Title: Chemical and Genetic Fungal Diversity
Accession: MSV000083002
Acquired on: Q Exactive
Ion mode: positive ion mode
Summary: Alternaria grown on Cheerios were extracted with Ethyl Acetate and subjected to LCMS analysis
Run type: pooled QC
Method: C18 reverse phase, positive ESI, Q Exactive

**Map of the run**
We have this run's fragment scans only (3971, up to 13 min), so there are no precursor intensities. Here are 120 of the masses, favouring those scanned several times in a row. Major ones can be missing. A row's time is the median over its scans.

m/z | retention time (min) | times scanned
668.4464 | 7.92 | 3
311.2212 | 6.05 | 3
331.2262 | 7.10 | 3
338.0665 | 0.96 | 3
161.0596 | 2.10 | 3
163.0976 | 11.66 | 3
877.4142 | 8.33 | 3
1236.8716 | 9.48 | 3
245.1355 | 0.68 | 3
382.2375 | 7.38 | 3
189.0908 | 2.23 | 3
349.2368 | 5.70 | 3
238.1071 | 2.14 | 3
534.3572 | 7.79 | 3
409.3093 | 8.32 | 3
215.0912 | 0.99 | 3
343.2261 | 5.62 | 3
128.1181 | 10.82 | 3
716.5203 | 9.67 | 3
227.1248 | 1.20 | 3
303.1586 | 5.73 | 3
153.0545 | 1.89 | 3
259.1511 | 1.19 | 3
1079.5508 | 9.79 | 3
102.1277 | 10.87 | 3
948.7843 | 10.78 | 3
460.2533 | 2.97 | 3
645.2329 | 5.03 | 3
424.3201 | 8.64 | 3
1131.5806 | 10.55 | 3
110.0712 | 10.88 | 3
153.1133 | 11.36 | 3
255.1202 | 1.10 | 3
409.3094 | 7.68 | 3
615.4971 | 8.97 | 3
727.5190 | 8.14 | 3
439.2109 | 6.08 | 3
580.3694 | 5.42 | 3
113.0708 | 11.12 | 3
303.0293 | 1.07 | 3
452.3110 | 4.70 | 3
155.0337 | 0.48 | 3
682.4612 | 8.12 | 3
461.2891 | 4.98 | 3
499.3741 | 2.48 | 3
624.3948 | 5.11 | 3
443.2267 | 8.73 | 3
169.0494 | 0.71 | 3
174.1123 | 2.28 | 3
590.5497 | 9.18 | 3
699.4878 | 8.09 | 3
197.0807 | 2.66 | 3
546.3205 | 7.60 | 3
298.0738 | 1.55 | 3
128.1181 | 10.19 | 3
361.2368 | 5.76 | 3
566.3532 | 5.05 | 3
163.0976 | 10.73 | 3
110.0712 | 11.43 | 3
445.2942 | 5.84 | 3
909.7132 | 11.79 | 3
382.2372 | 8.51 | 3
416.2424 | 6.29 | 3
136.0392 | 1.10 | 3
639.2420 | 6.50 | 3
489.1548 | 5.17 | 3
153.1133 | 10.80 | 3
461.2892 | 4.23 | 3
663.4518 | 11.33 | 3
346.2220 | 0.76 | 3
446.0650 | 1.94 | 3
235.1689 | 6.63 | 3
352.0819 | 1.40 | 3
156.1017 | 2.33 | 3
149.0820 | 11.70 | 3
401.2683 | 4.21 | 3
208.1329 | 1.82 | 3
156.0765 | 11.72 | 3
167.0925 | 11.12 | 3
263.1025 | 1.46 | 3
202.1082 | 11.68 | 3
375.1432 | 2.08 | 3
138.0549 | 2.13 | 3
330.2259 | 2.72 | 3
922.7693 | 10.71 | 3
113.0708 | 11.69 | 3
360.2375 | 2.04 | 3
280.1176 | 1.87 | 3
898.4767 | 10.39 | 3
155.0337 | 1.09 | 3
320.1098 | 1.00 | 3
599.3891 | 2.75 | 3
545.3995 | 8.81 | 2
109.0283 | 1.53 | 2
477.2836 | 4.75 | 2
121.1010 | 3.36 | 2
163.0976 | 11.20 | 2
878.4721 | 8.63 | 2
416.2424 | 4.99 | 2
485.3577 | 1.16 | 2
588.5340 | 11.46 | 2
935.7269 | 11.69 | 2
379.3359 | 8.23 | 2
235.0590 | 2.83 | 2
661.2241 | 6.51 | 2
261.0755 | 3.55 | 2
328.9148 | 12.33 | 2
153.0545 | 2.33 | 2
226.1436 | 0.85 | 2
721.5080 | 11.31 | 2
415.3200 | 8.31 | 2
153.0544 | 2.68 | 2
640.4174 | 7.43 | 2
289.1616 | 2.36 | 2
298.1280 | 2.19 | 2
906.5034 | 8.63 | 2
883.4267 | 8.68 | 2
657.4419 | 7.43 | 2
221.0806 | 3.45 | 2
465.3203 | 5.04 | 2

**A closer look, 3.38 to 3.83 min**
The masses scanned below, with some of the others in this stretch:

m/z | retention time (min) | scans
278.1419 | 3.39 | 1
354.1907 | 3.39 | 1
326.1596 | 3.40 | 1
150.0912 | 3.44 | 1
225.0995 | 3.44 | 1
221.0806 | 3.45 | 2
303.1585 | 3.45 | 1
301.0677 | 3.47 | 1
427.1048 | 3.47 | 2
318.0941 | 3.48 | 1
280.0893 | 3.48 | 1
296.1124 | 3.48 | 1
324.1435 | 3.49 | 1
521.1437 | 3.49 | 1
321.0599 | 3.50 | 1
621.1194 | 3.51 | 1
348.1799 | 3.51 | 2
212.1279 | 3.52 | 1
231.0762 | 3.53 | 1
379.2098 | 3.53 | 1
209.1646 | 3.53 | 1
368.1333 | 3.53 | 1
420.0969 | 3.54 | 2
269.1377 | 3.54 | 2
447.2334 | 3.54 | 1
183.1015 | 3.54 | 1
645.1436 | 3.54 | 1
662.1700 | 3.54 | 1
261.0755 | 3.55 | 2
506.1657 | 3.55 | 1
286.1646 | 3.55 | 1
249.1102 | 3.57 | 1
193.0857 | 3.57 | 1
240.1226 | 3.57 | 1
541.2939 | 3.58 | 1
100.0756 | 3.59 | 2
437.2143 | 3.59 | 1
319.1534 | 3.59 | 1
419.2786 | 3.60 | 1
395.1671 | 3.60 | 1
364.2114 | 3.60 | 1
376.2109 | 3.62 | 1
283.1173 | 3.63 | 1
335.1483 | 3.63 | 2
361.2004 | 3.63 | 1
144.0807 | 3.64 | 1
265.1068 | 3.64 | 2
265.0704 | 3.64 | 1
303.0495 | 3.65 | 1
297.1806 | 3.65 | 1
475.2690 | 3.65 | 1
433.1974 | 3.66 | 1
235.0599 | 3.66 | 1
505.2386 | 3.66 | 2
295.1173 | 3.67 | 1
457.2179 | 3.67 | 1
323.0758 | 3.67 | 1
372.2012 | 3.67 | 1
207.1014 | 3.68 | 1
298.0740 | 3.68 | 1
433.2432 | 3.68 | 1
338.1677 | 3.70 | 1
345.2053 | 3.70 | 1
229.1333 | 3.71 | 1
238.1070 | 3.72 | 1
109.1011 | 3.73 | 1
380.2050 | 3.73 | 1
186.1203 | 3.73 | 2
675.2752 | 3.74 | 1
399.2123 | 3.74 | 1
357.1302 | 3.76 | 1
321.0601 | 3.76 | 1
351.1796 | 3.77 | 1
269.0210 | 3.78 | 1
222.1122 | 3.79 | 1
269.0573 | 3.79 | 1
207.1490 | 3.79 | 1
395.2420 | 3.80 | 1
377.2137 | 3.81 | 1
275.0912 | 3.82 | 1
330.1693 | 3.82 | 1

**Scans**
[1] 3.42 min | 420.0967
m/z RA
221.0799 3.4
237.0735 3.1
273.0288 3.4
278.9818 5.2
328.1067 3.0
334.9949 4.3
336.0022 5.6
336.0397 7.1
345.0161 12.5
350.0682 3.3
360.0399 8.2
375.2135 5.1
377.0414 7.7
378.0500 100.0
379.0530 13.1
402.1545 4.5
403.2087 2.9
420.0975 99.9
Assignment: Mass differences fit C3H6 to 378.0500.

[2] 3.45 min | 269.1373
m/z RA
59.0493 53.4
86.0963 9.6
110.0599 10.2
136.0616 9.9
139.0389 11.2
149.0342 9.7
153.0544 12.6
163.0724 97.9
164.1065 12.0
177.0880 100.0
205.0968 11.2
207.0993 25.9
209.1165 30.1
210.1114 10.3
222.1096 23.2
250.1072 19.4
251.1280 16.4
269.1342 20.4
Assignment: The ion is C14H21O5+. A better scan would help confirm this. Some main peaks are unassigned, so the spectrum may be mixed.

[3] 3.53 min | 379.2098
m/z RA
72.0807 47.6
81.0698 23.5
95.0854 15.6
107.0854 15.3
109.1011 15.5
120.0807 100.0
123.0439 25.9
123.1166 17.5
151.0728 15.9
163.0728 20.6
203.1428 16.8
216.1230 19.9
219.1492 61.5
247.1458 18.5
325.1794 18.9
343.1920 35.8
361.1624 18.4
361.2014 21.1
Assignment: Mass differences fit 3 H2O to 325.1794. Low-mass fragments fit 123.1166 C9H15+, 123.0439 C7H7O2+, 120.0807 C8H10N+, 109.1011 C8H13+, 107.0854 C8H11+, 95.0854 C7H11+, 81.0698 C6H9+, 72.0807 C4H10N+. Often a marker: 120.0807 (phenylalanine immonium); isomers are possible.

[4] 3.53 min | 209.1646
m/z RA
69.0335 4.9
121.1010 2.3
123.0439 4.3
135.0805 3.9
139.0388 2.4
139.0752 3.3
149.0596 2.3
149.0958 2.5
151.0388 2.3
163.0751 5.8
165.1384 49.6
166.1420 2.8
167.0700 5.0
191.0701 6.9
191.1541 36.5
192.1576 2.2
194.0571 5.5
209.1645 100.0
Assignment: Tentative composition C12H21N2O+.
Fragment ions:
- 69.0335: C4H5O+
- 121.1010: C9H13+ loss of C3H8N2O
- 135.0805: C9H11O+ loss of C3H10N2
- 149.0958: C10H13O+ loss of C2H8N2
- 165.1384: C10H17N2+ loss of C2H4O
- 191.1541: C12H19N2+ loss of H2O
- 209.1645: C12H21N2O+ (precursor)

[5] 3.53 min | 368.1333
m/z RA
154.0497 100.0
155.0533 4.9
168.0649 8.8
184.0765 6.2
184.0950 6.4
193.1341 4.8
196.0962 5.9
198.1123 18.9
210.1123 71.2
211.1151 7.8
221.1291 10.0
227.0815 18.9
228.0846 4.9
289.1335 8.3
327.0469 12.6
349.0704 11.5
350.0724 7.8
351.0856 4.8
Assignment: Tentative composition C17H22NO8+. A better scan would help confirm this.
Fragment ions:
- 154.0497: C7H8NO3+
- 168.0649: C8H10NO3+
- 196.0962: C10H14NO3+
- 198.1123: C10H16NO3+
- 210.1123: C11H16NO3+

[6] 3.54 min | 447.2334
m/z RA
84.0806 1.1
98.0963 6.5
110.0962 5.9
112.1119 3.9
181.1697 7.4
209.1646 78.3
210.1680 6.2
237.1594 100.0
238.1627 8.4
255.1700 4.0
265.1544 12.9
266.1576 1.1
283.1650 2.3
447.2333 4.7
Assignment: Ranked ion formulas (unconfirmed): C20H35N2O9+, score 0.52. The first would be C20H34N2O9 as [M+H]+. If C20H35N2O9+: peaks explained: 265.1544 C14H21N2O3+, 237.1594 C13H21N2O2+, 209.1646 C12H21N2O+, 181.1697 C11H21N2+, 110.0962 C7H12N+, 98.0963 C6H12N+.

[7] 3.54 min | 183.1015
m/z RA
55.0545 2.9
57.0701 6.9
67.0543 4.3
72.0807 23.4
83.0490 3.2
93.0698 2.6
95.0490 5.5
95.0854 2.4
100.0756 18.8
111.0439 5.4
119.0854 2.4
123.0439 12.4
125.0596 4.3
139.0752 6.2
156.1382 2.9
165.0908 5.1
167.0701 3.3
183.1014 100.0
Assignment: The ion is C10H15O3+.
Fragment ions:
- 55.0545: C4H7+
- 57.0701: C4H9+
- 67.0543: C5H7+
- 83.0490: C5H7O+
- 93.0698: C7H9+ loss of C3H6O3
- 95.0490: C6H7O+ loss of C4H8O2
- 95.0854: C7H11+ loss of C3H4O3
- 111.0439: C6H7O2+ loss of C4H8O
- 119.0854: C9H11+ loss of CH2O2 + H2O
- 123.0439: C7H7O2+ loss of C3H8O
- 125.0596: C7H9O2+ loss of C3H6O
- 139.0752: C8H11O2+ loss of C2H4O
- 165.0908: C10H13O2+ loss of H2O
- 167.0701: C9H11O3+ loss of CH4
- 183.1014: C10H15O3+ (precursor)

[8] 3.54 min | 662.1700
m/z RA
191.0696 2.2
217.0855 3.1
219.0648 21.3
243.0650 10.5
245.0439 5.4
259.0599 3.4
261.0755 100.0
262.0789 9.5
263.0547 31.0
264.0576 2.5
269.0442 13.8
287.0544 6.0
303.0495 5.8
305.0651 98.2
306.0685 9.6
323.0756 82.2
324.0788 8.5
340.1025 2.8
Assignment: Ion C30H32NO16+, likely [2M+NH4]+ of C15H14O8; structure open. This ion alone may not settle the call.
Fragment ions:
- 219.0648: C12H11O4+
- 243.0650: C14H11O4+
- 245.0439: C13H9O5+
- 261.0755: C14H13O5+
- 263.0547: C13H11O6+
- 269.0442: C15H9O5+
- 287.0544: C15H11O6+
- 303.0495: C15H11O7+
- 305.0651: C15H13O7+
- 323.0756: C15H15O8+

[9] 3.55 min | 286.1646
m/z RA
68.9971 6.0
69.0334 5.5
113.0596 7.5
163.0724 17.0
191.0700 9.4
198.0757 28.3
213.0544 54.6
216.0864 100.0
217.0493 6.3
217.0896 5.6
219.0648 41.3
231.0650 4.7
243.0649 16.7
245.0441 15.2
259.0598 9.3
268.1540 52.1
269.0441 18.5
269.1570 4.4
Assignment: Ion C14H24NO5+, likely [M+H]+ of C14H23NO5; structure open. A better scan would help confirm this.
Fragment ions:
- 68.9971: C3HO2+
- 69.0334: C4H5O+
- 113.0596: C6H9O2+
- 191.0700: C11H11O3+
- 198.0757: C9H12NO4+ loss of C5H12O
- 216.0864: C9H14NO5+ loss of C5H10
- 268.1540: C14H22NO4+ loss of H2O

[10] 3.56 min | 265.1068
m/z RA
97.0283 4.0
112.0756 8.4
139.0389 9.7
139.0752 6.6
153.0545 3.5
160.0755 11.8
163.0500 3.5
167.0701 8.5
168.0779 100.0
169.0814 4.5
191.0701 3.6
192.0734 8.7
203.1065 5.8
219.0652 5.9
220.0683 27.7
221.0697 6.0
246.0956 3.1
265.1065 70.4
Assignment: Ion C14H17O5+, likely [M+H]+ of C14H16O5; structure open.
Fragment ions:
- 139.0389: C7H7O3+
- 139.0752: C8H11O2+
- 167.0701: C9H11O3+ loss of C5H6O2
- 168.0779: C9H12O3+•
- 203.1065: C13H15O2+ loss of CH2O3
- 219.0652: C12H11O4+ loss of C2H6O
- 265.1065: C14H17O5+ (precursor)
Possible structures for C14H16O5 [M+H]+ (probability):
- COc1cc(C(C)C2OC(=O)C=C2C)oc(=O)c1C 0.49
- none of these 0.51

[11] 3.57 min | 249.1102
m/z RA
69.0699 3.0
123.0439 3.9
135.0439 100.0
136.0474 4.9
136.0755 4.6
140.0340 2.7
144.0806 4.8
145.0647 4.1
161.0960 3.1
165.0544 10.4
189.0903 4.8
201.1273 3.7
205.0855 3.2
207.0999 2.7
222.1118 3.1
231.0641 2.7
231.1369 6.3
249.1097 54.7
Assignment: Tentative composition C12H18NaO4+. This ion alone may not settle the call.
Fragment ions:
- 135.0439: C8H7O2+
- 145.0647: C10H9O+
- 165.0544: C9H9O3+
- 189.0903: C12H13O2+
- 249.1097: C12H18NaO4+ (precursor)

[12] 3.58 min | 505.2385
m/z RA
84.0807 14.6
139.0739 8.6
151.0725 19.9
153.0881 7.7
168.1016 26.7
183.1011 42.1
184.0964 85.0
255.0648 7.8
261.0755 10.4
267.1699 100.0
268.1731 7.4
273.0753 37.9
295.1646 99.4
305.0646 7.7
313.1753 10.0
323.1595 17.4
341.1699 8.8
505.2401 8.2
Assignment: Low-mass fragments fit 84.0807 C5H10N+.

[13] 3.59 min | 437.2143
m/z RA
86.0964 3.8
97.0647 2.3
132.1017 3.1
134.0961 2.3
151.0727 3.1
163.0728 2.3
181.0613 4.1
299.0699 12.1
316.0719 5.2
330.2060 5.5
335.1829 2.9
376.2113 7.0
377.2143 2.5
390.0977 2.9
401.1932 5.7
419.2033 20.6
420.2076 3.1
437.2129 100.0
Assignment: Mass differences fit H2O to 419.2033, 2 H2O to 401.1932. Low-mass fragments fit 134.0961 C9H12N+, 132.1017 C6H14NO2+, 97.0647 C6H9O+, 86.0964 C5H12N+.

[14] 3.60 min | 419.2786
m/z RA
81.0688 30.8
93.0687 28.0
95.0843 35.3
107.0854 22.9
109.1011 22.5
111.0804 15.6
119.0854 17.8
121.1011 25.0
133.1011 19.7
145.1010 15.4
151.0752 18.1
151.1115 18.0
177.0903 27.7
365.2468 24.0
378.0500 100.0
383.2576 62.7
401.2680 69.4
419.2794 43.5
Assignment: The ion is C25H39O5+.
Fragment ions:
- 81.0688: C6H9+
- 107.0854: C8H11+
- 109.1011: C8H13+
- 111.0804: C7H11O+
- 119.0854: C9H11+
- 121.1011: C9H13+
- 133.1011: C10H13+
- 145.1010: C11H13+
- 151.0752: C9H11O2+
- 151.1115: C10H15O+
- 177.0903: C11H13O2+
- 365.2468: C25H33O2+ loss of 3 H2O
- 383.2576: C25H35O3+ loss of 2 H2O
- 401.2680: C25H37O4+ loss of H2O
- 419.2794: C25H39O5+ (precursor)

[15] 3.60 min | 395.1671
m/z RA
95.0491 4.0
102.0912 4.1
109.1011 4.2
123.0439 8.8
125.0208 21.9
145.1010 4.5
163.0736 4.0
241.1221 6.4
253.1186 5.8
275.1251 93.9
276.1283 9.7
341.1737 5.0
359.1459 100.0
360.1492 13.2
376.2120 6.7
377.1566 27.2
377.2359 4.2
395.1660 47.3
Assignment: Ion C18H28NaO8+, likely [M+Na]+ of C18H28O8; structure open.
Fragment ions:
- 109.1011: C8H13+
- 123.0439: C7H7O2+
- 125.0208: C4H6NaO3+
- 145.1010: C11H13+
- 163.0736: C8H12NaO2+
- 241.1221: C16H17O2+
- 275.1251: C14H20NaO4+
- 377.1566: C18H26NaO7+ loss of H2O
- 395.1660: C18H28NaO8+ (precursor)

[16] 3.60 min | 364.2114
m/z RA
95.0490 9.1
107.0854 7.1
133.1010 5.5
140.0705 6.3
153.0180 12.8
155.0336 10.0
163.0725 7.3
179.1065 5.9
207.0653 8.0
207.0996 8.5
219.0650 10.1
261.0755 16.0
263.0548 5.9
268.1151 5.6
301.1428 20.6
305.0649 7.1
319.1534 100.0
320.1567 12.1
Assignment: Ion C20H30NO5+, likely [M+NH4]+ of C20H26O5; structure open.
Fragment ions:
- 95.0490: C6H7O+
- 107.0854: C8H11+
- 133.1010: C10H13+
- 153.0180: C7H5O4+
- 155.0336: C7H7O4+
- 179.1065: C11H15O2+
- 207.0653: C11H11O4+
- 219.0650: C12H11O4+
- 301.1428: C18H21O4+
- 319.1534: C18H23O5+ loss of C2H7N

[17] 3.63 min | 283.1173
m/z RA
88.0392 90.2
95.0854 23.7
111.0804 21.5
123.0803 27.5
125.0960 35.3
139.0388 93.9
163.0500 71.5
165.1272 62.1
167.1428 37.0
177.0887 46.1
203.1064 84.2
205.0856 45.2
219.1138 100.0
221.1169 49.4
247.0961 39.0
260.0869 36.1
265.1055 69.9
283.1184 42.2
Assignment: Mass differences fit 2 H2O to 247.0961. Low-mass fragments fit 165.1272 C11H17O+, 139.0388 C7H7O3+, 125.0960 C8H13O+, 123.0803 C8H11O+, 111.0804 C7H11O+, 95.0854 C7H11+, 88.0392 C3H6NO2+.

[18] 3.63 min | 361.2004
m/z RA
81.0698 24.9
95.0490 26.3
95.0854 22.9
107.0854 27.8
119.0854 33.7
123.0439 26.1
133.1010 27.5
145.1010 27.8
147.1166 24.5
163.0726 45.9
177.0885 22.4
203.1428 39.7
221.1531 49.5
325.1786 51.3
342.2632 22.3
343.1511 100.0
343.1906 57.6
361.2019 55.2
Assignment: Mass differences fit H2O to 343.1906, 2 H2O to 325.1786. Low-mass fragments fit 147.1166 C11H15+, 145.1010 C11H13+, 133.1010 C10H13+, 123.0439 C7H7O2+, 119.0854 C9H11+, 107.0854 C8H11+, 95.0854 C7H11+, 95.0490 C6H7O+, 81.0698 C6H9+.

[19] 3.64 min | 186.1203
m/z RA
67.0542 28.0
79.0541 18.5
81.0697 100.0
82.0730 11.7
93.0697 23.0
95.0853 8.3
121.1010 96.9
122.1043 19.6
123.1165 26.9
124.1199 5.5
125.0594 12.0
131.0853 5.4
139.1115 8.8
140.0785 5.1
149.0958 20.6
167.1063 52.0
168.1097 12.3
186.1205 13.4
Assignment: Ion C10H17O3+, likely [M+H]+ of C10H16O3; structure open. What was isolated is the M+1 isotope of that ion.

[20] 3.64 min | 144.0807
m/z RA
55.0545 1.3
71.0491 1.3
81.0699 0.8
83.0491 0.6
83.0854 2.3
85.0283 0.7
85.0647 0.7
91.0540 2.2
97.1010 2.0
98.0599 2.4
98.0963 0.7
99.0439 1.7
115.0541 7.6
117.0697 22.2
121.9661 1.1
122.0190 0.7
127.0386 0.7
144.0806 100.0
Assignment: The ion is C10H10N+. A better scan would help confirm this.
Fragment ions:
- 55.0545: C4H7+ loss of C6H3N
- 91.0540: C7H7+ loss of C3H3N
- 115.0541: C9H7+ loss of CH3N
- 117.0697: C9H9+ loss of HCN
- 144.0806: C10H10N+ (precursor)

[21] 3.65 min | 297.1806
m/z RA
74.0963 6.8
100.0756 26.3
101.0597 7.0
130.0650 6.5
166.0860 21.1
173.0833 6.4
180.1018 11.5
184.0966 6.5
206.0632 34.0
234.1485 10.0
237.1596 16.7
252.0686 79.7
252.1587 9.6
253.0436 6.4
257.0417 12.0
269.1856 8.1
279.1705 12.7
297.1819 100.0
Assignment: Mass differences fit H2O to 279.1705, CO to 269.1856, CH3NO to 252.1587, C2H4O2 to 237.1596. Low-mass fragments fit 101.0597 C5H9O2+, 100.0756 C5H10NO+, 74.0963 C4H12N+.

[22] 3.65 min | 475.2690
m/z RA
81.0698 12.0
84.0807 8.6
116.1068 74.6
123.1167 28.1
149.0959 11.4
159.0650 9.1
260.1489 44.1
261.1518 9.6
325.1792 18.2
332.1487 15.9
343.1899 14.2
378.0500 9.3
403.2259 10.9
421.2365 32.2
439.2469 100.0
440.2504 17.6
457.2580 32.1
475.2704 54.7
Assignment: Tentative composition C27H39O7+.
Fragment ions:
- 81.0698: C6H9+
- 123.1167: C9H15+
- 149.0959: C10H13O+
- 159.0650: C7H11O4+
- 325.1792: C21H25O3+
- 343.1899: C21H27O4+
- 403.2259: C27H31O3+
- 421.2365: C27H33O4+ loss of 3 H2O
- 439.2469: C27H35O5+ loss of 2 H2O
- 457.2580: C27H37O6+ loss of H2O
- 475.2704: C27H39O7+ (precursor)

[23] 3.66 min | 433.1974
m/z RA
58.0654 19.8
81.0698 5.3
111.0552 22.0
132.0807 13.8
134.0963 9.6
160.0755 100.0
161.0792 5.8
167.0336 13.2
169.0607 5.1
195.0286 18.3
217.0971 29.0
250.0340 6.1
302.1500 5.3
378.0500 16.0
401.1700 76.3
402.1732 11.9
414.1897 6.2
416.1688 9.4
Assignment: Tentative composition C22H29N2O7+. A better scan would help confirm this.
Fragment ions:
- 58.0654: C3H8N+
- 81.0698: C6H9+
- 111.0552: C5H7N2O+
- 132.0807: C9H10N+
- 134.0963: C9H12N+
- 160.0755: C10H10NO+
- 167.0336: C8H7O4+
- 169.0607: C7H9N2O3+
- 195.0286: C9H7O5+
- 217.0971: C12H13N2O2+
- 250.0340: C11H8NO6+
- 401.1700: C21H25N2O6+ loss of CH4O
- 416.1688: C22H26NO7+ loss of NH3

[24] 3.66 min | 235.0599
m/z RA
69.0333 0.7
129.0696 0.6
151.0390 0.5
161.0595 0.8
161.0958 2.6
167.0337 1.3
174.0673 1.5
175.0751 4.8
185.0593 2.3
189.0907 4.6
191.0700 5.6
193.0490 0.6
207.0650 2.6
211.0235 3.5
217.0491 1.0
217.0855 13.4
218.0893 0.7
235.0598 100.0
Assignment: The ion is C12H11O5+. Possibly formed in the source.

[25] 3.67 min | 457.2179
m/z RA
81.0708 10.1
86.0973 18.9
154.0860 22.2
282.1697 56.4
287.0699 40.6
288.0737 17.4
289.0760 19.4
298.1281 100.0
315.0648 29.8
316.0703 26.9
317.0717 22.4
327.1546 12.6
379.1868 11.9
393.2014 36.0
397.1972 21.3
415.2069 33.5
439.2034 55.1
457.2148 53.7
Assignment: Ion C21H33N2O9+, likely [M+H]+ of C21H32N2O9; structure open. Likely class: Carboxylic acids and derivatives. A better scan would help confirm this.
Fragment ions:
- 81.0708: C6H9+
- 86.0973: C5H12N+
- 154.0860: C8H12NO2+
- 282.1697: C15H24NO4+
- 298.1281: C14H20NO6+
- 327.1546: C15H23N2O6+
- 379.1868: C19H27N2O6+ loss of C2H6O3
- 393.2014: C20H29N2O6+ loss of CH2O2 + H2O
- 397.1972: C19H29N2O7+ loss of C2H4O2
- 415.2069: C19H31N2O8+ loss of C2H2O
- 457.2148: C21H33N2O9+ (precursor)

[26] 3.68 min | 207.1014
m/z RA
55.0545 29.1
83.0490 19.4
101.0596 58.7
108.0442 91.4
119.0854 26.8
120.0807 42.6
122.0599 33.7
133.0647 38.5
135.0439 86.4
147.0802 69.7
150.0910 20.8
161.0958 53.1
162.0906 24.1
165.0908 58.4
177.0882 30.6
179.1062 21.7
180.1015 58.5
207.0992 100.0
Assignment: Mass differences fit CO to 179.1062, C2H2O to 165.0908, CH2O2 to 161.0958, C2H4O2 to 147.0802. Low-mass fragments fit 150.0910 C9H12NO+, 119.0854 C9H11+, 101.0596 C5H9O2+, 83.0490 C5H7O+, 55.0545 C4H7+.

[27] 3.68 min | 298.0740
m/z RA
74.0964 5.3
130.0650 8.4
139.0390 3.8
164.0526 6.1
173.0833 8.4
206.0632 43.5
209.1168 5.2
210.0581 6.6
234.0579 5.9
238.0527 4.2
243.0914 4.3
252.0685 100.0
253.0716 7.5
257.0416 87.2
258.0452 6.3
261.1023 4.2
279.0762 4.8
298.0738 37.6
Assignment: Tentative composition C13H16NO5S+.
Fragment ions:
- 130.0650: C9H8N+
- 164.0526: C9H10NS+
- 206.0632: C11H12NOS+ loss of C2H4O4
- 210.0581: C10H12NO2S+ loss of C3H4O3
- 234.0579: C12H12NO2S+ loss of CH2O2 + H2O
- 238.0527: C11H12NO3S+ loss of C2H4O2
- 252.0685: C12H14NO3S+ loss of CH2O2
- 298.0738: C13H16NO5S+ (precursor)

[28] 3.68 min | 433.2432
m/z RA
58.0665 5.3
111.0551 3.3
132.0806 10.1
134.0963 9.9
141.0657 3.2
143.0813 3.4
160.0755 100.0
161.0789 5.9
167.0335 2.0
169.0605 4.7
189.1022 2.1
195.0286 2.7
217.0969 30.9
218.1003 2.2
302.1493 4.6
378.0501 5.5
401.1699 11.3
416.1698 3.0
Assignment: Tentative composition C22H33N4O5+.
Fragment ions:
- 132.0806: C9H10N+
- 134.0963: C9H12N+
- 160.0755: C10H10NO+
- 169.0605: C7H9N2O3+
- 217.0969: C12H13N2O2+
- 302.1493: C16H20N3O3+
Possible structures for C22H32N4O5 [M+H]+ (probability):
- CC(C)CC1NC(=O)C(C)N(C)C(=O)CNC(=O)C(C(O)c2ccccc2)N(C)C1=O 0.22
- none of these 0.78

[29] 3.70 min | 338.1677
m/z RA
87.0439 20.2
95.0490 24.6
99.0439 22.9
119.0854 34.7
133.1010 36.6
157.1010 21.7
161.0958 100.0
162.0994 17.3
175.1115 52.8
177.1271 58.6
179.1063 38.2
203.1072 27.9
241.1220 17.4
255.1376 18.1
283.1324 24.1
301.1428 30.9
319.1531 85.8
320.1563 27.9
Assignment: The ion is C18H25O6+. What was isolated is the M+1 isotope of that ion.

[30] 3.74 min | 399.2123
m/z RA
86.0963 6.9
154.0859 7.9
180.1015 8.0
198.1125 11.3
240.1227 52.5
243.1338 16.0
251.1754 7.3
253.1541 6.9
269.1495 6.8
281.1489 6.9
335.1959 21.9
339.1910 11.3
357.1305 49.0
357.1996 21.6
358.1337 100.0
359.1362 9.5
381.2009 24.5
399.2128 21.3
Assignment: Tentative composition C19H31N2O7+. A better scan would help confirm this.

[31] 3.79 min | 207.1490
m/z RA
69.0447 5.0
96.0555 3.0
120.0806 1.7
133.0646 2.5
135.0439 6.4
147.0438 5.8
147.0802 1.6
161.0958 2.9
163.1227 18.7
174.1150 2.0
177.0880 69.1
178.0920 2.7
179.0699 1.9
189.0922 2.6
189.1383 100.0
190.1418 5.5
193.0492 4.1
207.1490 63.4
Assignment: Tentative composition C12H19N2O+.
Fragment ions:
- 69.0447: C3H5N2+
- 163.1227: C10H15N2+ loss of C2H4O
- 189.1383: C12H17N2+ loss of H2O
- 207.1490: C12H19N2O+ (precursor)

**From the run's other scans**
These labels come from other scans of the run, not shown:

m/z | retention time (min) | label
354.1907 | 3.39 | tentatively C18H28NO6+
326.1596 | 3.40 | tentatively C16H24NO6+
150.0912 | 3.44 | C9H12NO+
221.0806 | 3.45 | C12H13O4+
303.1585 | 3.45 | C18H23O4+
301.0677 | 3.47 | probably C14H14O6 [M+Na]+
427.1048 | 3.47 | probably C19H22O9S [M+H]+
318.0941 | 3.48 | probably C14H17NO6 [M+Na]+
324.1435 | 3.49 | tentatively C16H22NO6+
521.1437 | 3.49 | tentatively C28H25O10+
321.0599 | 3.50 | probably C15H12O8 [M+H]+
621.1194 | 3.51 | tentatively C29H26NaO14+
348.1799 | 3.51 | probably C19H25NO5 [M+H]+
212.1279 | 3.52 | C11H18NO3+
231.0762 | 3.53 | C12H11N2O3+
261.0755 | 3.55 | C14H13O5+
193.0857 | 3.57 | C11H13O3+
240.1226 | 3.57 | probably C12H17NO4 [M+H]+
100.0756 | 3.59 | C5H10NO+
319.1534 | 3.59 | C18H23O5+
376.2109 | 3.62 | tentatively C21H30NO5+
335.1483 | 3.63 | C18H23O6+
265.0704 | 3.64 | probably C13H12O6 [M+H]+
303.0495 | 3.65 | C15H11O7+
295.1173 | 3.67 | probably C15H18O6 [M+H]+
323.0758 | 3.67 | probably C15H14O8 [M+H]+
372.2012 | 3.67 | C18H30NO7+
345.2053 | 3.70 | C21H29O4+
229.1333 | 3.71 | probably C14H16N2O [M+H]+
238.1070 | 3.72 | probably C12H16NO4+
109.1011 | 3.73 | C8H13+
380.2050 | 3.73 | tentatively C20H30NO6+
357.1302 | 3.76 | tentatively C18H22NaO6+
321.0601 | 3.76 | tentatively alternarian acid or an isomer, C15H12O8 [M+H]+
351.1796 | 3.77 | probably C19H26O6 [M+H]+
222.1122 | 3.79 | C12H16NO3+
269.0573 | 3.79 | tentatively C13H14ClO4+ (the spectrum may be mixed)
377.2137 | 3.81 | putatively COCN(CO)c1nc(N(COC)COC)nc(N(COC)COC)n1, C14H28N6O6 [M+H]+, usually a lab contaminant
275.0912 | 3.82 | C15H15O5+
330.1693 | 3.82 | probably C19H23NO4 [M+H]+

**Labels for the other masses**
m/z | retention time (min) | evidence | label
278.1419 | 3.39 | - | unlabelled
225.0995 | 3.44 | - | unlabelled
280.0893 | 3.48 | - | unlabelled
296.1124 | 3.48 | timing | probably [M+NH4]+ of the molecule that gives 301.0677 (C14H14O6)
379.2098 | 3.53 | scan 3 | unlabelled
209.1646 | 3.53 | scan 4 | tentatively C12H21N2O+
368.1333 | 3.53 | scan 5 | tentatively C17H22NO8+
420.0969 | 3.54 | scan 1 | unlabelled
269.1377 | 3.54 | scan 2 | probably C14H21O5+ (the spectrum may be mixed)
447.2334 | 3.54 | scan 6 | unlabelled
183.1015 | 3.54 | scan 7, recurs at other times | C10H15O3+ (perhaps background, or a peak's tail)
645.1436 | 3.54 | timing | probably [2M+H]+ of the molecule that gives 662.1700 (C15H14O8)
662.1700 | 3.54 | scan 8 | probably C15H14O8 [2M+NH4]+
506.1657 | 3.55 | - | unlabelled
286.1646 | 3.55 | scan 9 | probably C14H23NO5 [M+H]+
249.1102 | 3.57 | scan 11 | tentatively C12H18NaO4+
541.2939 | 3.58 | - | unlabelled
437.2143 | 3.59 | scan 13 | unlabelled
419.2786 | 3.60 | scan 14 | C25H39O5+
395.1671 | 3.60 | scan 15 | probably C18H28O8 [M+Na]+
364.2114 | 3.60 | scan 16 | probably C20H26O5 [M+NH4]+
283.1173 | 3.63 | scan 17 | unlabelled
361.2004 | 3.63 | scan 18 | unlabelled
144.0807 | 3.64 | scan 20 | probably C10H10N+
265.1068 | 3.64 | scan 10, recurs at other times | probably C14H16O5 [M+H]+ (perhaps background, or a peak's tail)
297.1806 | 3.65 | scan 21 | unlabelled
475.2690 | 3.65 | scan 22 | tentatively C27H39O7+
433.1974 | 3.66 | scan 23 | tentatively C22H29N2O7+
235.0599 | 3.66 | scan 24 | probably C12H11O5+
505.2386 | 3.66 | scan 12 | unlabelled
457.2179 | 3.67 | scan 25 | probably C21H32N2O9 [M+H]+
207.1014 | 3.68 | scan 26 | unlabelled
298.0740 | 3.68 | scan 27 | tentatively C13H16NO5S+
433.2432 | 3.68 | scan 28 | tentatively C22H33N4O5+
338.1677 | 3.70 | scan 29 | perhaps an isotope peak of C18H25O6+
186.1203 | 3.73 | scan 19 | perhaps an isotope peak of C10H17O3+
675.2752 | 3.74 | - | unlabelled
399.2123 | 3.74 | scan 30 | tentatively C19H31N2O7+
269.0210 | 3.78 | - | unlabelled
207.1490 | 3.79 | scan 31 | tentatively C12H19N2O+
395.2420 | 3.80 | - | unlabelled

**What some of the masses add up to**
- At 3.47 min, 2 masses probably come from one molecule, C14H14O6: 301.0677 [M+Na]+ and 296.1124 [M+NH4]+.
- At 3.54 min, 2 masses probably come from one molecule, C15H14O8: 662.1700 [2M+NH4]+ and 645.1436 [2M+H]+.